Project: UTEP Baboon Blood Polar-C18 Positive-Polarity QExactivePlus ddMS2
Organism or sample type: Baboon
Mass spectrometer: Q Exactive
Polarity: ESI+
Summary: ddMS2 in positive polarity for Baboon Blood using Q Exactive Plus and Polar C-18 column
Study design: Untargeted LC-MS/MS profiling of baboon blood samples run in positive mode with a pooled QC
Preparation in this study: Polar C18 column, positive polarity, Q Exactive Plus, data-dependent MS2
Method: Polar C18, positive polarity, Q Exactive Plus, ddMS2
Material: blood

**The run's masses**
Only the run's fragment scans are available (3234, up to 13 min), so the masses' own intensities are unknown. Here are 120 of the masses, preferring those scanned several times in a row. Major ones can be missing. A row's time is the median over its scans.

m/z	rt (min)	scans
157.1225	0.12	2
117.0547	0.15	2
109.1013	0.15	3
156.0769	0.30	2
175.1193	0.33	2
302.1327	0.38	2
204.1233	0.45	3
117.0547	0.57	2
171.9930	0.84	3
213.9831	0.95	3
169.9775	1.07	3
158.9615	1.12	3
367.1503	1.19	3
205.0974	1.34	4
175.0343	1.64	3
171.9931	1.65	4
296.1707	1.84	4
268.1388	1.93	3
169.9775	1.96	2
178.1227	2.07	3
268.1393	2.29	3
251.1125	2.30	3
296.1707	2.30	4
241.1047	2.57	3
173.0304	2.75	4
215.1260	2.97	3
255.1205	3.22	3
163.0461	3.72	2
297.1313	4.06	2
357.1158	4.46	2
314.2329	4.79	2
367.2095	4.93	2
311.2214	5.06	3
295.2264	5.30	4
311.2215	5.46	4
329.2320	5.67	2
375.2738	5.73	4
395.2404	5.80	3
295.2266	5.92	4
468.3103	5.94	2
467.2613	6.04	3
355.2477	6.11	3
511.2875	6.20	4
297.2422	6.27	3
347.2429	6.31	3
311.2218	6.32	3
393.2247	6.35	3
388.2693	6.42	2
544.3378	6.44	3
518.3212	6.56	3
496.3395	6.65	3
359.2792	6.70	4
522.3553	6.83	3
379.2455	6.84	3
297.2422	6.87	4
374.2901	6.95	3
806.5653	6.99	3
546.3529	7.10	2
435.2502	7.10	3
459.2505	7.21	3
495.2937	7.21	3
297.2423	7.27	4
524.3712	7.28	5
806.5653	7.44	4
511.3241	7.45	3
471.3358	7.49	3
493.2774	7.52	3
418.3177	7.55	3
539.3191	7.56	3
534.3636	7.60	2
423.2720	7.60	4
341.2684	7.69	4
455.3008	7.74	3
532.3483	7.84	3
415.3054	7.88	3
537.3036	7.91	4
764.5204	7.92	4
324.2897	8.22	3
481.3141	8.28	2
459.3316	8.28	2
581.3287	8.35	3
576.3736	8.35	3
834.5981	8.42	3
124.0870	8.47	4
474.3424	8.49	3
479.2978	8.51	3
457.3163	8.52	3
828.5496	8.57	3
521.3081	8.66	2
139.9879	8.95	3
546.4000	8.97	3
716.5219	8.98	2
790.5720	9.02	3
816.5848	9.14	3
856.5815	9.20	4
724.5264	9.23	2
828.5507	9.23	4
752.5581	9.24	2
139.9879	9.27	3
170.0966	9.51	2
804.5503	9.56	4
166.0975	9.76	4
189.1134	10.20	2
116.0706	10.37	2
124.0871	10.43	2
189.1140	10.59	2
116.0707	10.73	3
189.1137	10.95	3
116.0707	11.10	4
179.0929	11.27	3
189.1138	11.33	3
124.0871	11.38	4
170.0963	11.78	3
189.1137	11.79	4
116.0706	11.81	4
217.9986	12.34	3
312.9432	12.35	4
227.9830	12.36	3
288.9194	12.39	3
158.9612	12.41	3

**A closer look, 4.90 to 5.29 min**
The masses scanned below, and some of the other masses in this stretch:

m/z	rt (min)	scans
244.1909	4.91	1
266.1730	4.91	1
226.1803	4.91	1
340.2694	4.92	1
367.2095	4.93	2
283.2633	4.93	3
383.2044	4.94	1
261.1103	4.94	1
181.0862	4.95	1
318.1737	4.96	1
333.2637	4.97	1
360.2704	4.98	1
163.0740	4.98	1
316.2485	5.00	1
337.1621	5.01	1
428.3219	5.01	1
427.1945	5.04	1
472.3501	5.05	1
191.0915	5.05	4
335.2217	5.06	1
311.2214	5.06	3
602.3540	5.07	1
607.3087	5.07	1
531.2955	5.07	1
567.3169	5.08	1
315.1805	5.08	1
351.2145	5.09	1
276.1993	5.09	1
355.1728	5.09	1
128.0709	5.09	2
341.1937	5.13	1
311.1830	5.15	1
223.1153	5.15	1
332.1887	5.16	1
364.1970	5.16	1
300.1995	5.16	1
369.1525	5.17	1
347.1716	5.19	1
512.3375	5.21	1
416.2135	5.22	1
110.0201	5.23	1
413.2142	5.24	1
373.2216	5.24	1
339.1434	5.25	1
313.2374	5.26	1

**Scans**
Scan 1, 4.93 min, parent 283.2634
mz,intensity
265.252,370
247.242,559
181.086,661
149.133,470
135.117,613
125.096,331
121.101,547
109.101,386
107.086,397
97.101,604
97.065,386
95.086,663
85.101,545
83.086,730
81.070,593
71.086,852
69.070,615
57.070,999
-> Composition C18H35O2+; not identified further.

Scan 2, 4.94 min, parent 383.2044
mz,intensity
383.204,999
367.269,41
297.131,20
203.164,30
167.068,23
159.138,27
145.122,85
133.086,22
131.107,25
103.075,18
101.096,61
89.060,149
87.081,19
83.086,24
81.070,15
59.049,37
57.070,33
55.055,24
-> Ion formula probably C18H32NaO7+. This spectrum alone may not be enough to confirm it.
Possible structures for C18H32O7 [M+Na]+ (probability): Tributyl citrate, CCCCOC(=O)CC(O)(CC(=O)OCCCC)C(=O)OCCCC, p=0.26; tris(2-methylpropyl) 2-hydroxypropane-1,2,3-tricarboxylate, CC(C)COC(=O)CC(O)(CC(=O)OCC(C)C)C(=O)OCC(C)C, p=0.04; dibutyl 2-(1-butylperoxyethenyl)-2-hydroxybutanedioate, C=C(OOCCCC)C(O)(CC(=O)OCCCC)C(=O)OCCCC, p=0.04; not listed, p=0.66

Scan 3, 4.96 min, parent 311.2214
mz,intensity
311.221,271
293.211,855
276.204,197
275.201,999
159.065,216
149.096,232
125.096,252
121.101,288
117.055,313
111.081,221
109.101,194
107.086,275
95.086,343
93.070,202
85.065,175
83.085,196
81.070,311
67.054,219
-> Composition C18H31O4+; not identified further.

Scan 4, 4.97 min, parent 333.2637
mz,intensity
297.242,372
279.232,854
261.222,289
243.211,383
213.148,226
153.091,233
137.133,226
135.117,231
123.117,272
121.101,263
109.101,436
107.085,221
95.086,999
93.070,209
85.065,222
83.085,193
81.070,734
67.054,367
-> Peaks explained: 279.232 C18H31O2+, 95.086 C7H11+. Likely formula C18H36O5 ([M+H]+, ion C18H37O5+).
Possible structures for C18H36O5 [M+H]+ (probability): CCCCCC(O)C(O)CC(O)CCCCCCCCC(=O)O (in silico), p=0.05; 9,10,13-trihydroxystearic acid, CCCCCC(O)CCC(O)C(O)CCCCCCCC(=O)O, p=0.04; 9,12,13-trihydroxyoctadecanoic acid, CCCCCC(O)C(O)CCC(O)CCCCCCCC(=O)O (in silico), p=0.03; not listed, p=0.88

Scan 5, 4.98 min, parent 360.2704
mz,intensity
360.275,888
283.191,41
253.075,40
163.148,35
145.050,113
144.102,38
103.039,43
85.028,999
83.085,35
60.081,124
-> Small ions: 85.028 C4H5O2+, 60.081 C3H10N+. No confident formula. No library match.

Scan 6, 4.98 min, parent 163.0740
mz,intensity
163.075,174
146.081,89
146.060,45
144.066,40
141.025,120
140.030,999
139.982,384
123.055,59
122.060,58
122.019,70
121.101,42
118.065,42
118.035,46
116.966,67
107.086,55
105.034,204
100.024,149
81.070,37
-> Small ions: 123.055 C6H7N2O+, 122.060 C7H8NO+, 107.086 C8H11+. No confident formula. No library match.

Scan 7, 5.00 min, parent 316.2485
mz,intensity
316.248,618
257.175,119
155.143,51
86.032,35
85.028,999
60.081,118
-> Lipid CAR 10:0 (C17H33NO4, [M+H]+), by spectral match.

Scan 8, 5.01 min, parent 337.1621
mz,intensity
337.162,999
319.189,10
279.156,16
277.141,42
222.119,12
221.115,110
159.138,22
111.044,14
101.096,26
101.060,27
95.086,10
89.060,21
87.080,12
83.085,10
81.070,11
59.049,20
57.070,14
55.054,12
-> Mass differences fit C2H4O2 to 277.141. Peaks explained: 277.141 C14H22NaO4+, 221.115 C11H18NaO3+, 159.138 C9H19O2+, 101.096 C6H13O+, 101.060 C5H9O2+, 89.060 C4H9O2+. Ion formula probably C16H26NaO6+.

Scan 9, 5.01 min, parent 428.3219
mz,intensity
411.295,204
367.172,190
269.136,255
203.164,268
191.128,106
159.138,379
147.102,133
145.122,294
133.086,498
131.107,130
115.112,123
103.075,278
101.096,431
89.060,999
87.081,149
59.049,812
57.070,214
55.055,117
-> Mass differences fit NH3 to 411.295. Fragments: 159.138 C9H19O2+, 145.122 C8H17O2+, 133.086 C6H13O3+, 101.096 C6H13O+, 89.060 C4H9O2+, 59.049 C3H7O+. Likely formula C20H42O8 ([M+NH4]+, ion C20H46NO8+). Class: Organooxygen compounds.

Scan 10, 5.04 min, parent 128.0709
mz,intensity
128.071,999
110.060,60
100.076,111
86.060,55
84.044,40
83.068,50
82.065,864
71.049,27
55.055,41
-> Composition C6H10NO2+; not identified further.

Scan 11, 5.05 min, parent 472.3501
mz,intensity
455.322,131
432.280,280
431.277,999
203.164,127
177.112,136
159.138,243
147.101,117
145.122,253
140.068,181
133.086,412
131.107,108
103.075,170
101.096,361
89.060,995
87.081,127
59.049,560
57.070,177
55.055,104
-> Mass differences fit NH3 to 455.322. Likely formula C22H46O9 ([M+NH4]+, ion C22H50NO9+).

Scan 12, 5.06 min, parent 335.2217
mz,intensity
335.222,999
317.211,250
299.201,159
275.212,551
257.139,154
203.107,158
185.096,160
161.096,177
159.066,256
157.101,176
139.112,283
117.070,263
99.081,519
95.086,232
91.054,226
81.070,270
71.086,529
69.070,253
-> Mass differences fit H2O to 317.211, 2 H2O to 299.201. Assigned ions: 99.081 C6H11O+, 71.086 C5H11+. Composition C20H31O4+; not identified further.
Possible structures for C20H32O5 [M+H-H2O]+ (probability): 15-keto-PGF2alpha (LMFA03010026), CCCCCC(=O)C=CC1C(O)CC(O)C1CC=CCCCC(=O)O, p=0.20; not listed, p=0.80

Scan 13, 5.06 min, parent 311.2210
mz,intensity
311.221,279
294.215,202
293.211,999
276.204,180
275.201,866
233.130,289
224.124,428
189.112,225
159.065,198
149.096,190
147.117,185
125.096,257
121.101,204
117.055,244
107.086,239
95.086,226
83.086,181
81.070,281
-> Assigned product ions: 293.211 C18H29O3+, 275.201 C18H27O2+, 125.096 C8H13O+, 81.070 C6H9+. Composition C18H31O4+; not identified further.

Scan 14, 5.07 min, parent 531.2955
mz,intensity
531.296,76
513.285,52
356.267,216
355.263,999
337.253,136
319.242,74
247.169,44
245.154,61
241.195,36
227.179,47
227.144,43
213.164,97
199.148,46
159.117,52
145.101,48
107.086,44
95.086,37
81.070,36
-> Fragment formulas: 355.263 C24H35O2+, 337.253 C24H33O+. Composition C30H43O8+; not identified further.

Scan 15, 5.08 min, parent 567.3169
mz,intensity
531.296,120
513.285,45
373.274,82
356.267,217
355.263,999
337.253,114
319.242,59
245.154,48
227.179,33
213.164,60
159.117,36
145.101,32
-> Level 2: Cholic acid glucuronide | C30H48O11 | [M+H-H2O]+ | CC(CCC(=O)O)C1CCC2C3C(O)CC4CC(OC5OC(C(=O)O)C(O)C(O)C5O)CCC4(C)C3CC(O)C12C A positional isomer or stereoisomer could give the same spectrum.

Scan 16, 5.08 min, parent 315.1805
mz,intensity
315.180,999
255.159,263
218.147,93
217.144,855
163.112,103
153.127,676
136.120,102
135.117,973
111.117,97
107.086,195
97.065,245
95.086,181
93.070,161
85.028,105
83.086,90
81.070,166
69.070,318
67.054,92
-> Peaks explained: 255.159 C14H23O4+, 217.144 C11H21O4+, 153.127 C10H17O+, 135.117 C10H15+, 97.065 C6H9O+, 69.070 C5H9+. Composition C16H27O6+; not identified further.

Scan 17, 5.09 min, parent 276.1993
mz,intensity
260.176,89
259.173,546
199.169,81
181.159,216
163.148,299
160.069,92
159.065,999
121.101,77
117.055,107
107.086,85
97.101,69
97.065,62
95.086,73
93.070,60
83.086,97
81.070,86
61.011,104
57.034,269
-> Mass differences fit NH3 to 259.173. Small ions: 97.101 C7H13+, 83.086 C6H11+, 57.034 C3H5O+. No confident formula. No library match.

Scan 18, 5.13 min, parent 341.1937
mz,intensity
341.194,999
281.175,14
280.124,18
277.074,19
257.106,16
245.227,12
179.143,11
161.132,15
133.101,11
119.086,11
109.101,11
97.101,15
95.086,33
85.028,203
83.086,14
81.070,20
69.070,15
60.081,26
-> Small ions: 95.086 C7H11+, 85.028 C4H5O2+, 81.070 C6H9+, 69.070 C5H9+, 60.081 C3H10N+. No confident formula. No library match.

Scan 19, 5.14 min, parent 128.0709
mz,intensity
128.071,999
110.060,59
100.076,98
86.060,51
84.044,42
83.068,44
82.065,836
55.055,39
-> Fragment formulas: 110.060 C6H8NO+, 100.076 C5H10NO+, 86.060 C4H8NO+, 84.044 C4H6NO+, 82.065 C5H8N+, 55.055 C4H7+. Composition C6H10NO2+; not identified further.

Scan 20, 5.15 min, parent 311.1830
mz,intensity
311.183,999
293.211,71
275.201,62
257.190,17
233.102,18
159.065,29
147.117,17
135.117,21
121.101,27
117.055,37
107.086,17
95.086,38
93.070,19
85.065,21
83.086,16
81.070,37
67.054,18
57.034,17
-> Small ions: 121.101 C9H13+, 117.055 C5H9O3+, 95.086 C7H11+, 85.065 C5H9O+, 81.070 C6H9+. No confident formula. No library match.

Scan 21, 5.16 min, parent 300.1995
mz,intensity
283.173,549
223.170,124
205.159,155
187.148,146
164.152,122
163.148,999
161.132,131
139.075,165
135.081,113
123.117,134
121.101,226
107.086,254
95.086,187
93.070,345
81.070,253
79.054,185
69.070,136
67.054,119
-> Fragment formulas: 283.173 C16H27O2S+, 163.148 C12H19+, 93.070 C7H9+. Composition C16H30NO2S+; not identified further.

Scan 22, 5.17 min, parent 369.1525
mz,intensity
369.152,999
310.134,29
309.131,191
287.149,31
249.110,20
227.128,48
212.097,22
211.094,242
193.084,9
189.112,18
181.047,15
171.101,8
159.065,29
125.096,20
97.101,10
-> Likely formula C16H26O8 ([M+Na]+, ion C16H26NaO8+).

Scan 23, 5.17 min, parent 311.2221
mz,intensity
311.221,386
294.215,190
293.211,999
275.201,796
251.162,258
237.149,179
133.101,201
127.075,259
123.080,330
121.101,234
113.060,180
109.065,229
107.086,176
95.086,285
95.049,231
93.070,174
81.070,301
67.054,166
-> Composition C18H31O4+; not identified further.

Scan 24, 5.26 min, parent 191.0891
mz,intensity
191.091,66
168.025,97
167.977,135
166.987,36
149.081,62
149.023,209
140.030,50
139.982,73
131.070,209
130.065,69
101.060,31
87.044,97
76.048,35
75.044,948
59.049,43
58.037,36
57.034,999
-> Small ions: 149.081 C6H13O4+. No confident formula. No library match.

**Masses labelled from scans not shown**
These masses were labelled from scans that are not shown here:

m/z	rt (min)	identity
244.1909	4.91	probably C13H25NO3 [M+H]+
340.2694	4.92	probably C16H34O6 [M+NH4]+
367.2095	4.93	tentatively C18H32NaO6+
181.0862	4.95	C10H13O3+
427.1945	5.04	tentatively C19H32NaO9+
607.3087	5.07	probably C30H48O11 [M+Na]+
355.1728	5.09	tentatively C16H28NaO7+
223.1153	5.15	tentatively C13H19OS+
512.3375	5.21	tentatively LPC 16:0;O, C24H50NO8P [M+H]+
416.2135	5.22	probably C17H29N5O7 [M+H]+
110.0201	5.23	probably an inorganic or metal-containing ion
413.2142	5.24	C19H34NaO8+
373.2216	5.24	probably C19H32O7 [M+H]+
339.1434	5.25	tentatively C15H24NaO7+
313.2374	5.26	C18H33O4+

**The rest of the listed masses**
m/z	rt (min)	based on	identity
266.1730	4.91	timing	probably [M+Na]+ of the molecule that gives 244.1909 (C13H25NO3)
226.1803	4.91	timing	probably [M+H-H2O]+ of the molecule that gives 244.1909 (C13H25NO3)
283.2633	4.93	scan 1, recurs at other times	C18H35O2+ (perhaps background, or a peak's tail)
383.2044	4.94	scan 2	tentatively C18H32NaO7+
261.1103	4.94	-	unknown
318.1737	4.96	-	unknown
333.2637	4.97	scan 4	probably C18H36O5 [M+H]+
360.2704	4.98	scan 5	unknown
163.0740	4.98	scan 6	unknown
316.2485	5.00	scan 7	putatively CAR 10:0, C17H33NO4 [M+H]+
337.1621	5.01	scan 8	tentatively C16H26NaO6+
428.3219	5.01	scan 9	probably C20H42O8 [M+NH4]+
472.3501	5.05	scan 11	probably C22H46O9 [M+NH4]+
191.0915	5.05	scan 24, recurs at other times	unknown (perhaps background, or a peak's tail)
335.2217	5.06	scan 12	C20H31O4+
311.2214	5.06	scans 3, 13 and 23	C18H31O4+
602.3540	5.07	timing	probably [M+NH4]+ of the molecule that gives 607.3087 (C30H48O11)
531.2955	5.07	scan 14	C30H43O8+
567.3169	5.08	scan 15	putatively Cholic acid glucuronide or an isomer, C30H48O11 [M+H-H2O]+
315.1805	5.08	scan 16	C16H27O6+
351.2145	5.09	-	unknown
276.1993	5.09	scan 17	unknown
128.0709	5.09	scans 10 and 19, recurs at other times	C6H10NO2+ (perhaps background, or a peak's tail)
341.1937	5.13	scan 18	unknown
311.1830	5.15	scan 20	unknown
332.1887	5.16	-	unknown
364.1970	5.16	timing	probably [M+NH4]+ of the molecule that gives 369.1525 (C16H26O8)
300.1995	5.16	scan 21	C16H30NO2S+
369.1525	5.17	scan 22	probably C16H26O8 [M+Na]+
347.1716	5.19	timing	probably [M+H]+ of the molecule that gives 369.1525 (C16H26O8)

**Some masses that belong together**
- At 4.91 min, 3 masses probably come from one molecule, C13H25NO3: 244.1909 [M+H]+, 266.1730 [M+Na]+ and 226.1803 [M+H-H2O]+.
- At 5.07 min, 2 masses probably come from one molecule, C30H48O11: 607.3087 [M+Na]+ and 602.3540 [M+NH4]+.
- At 5.17 min, 3 masses probably come from one molecule, C16H26O8: 369.1525 [M+Na]+, 347.1716 [M+H]+ and 364.1970 [M+NH4]+.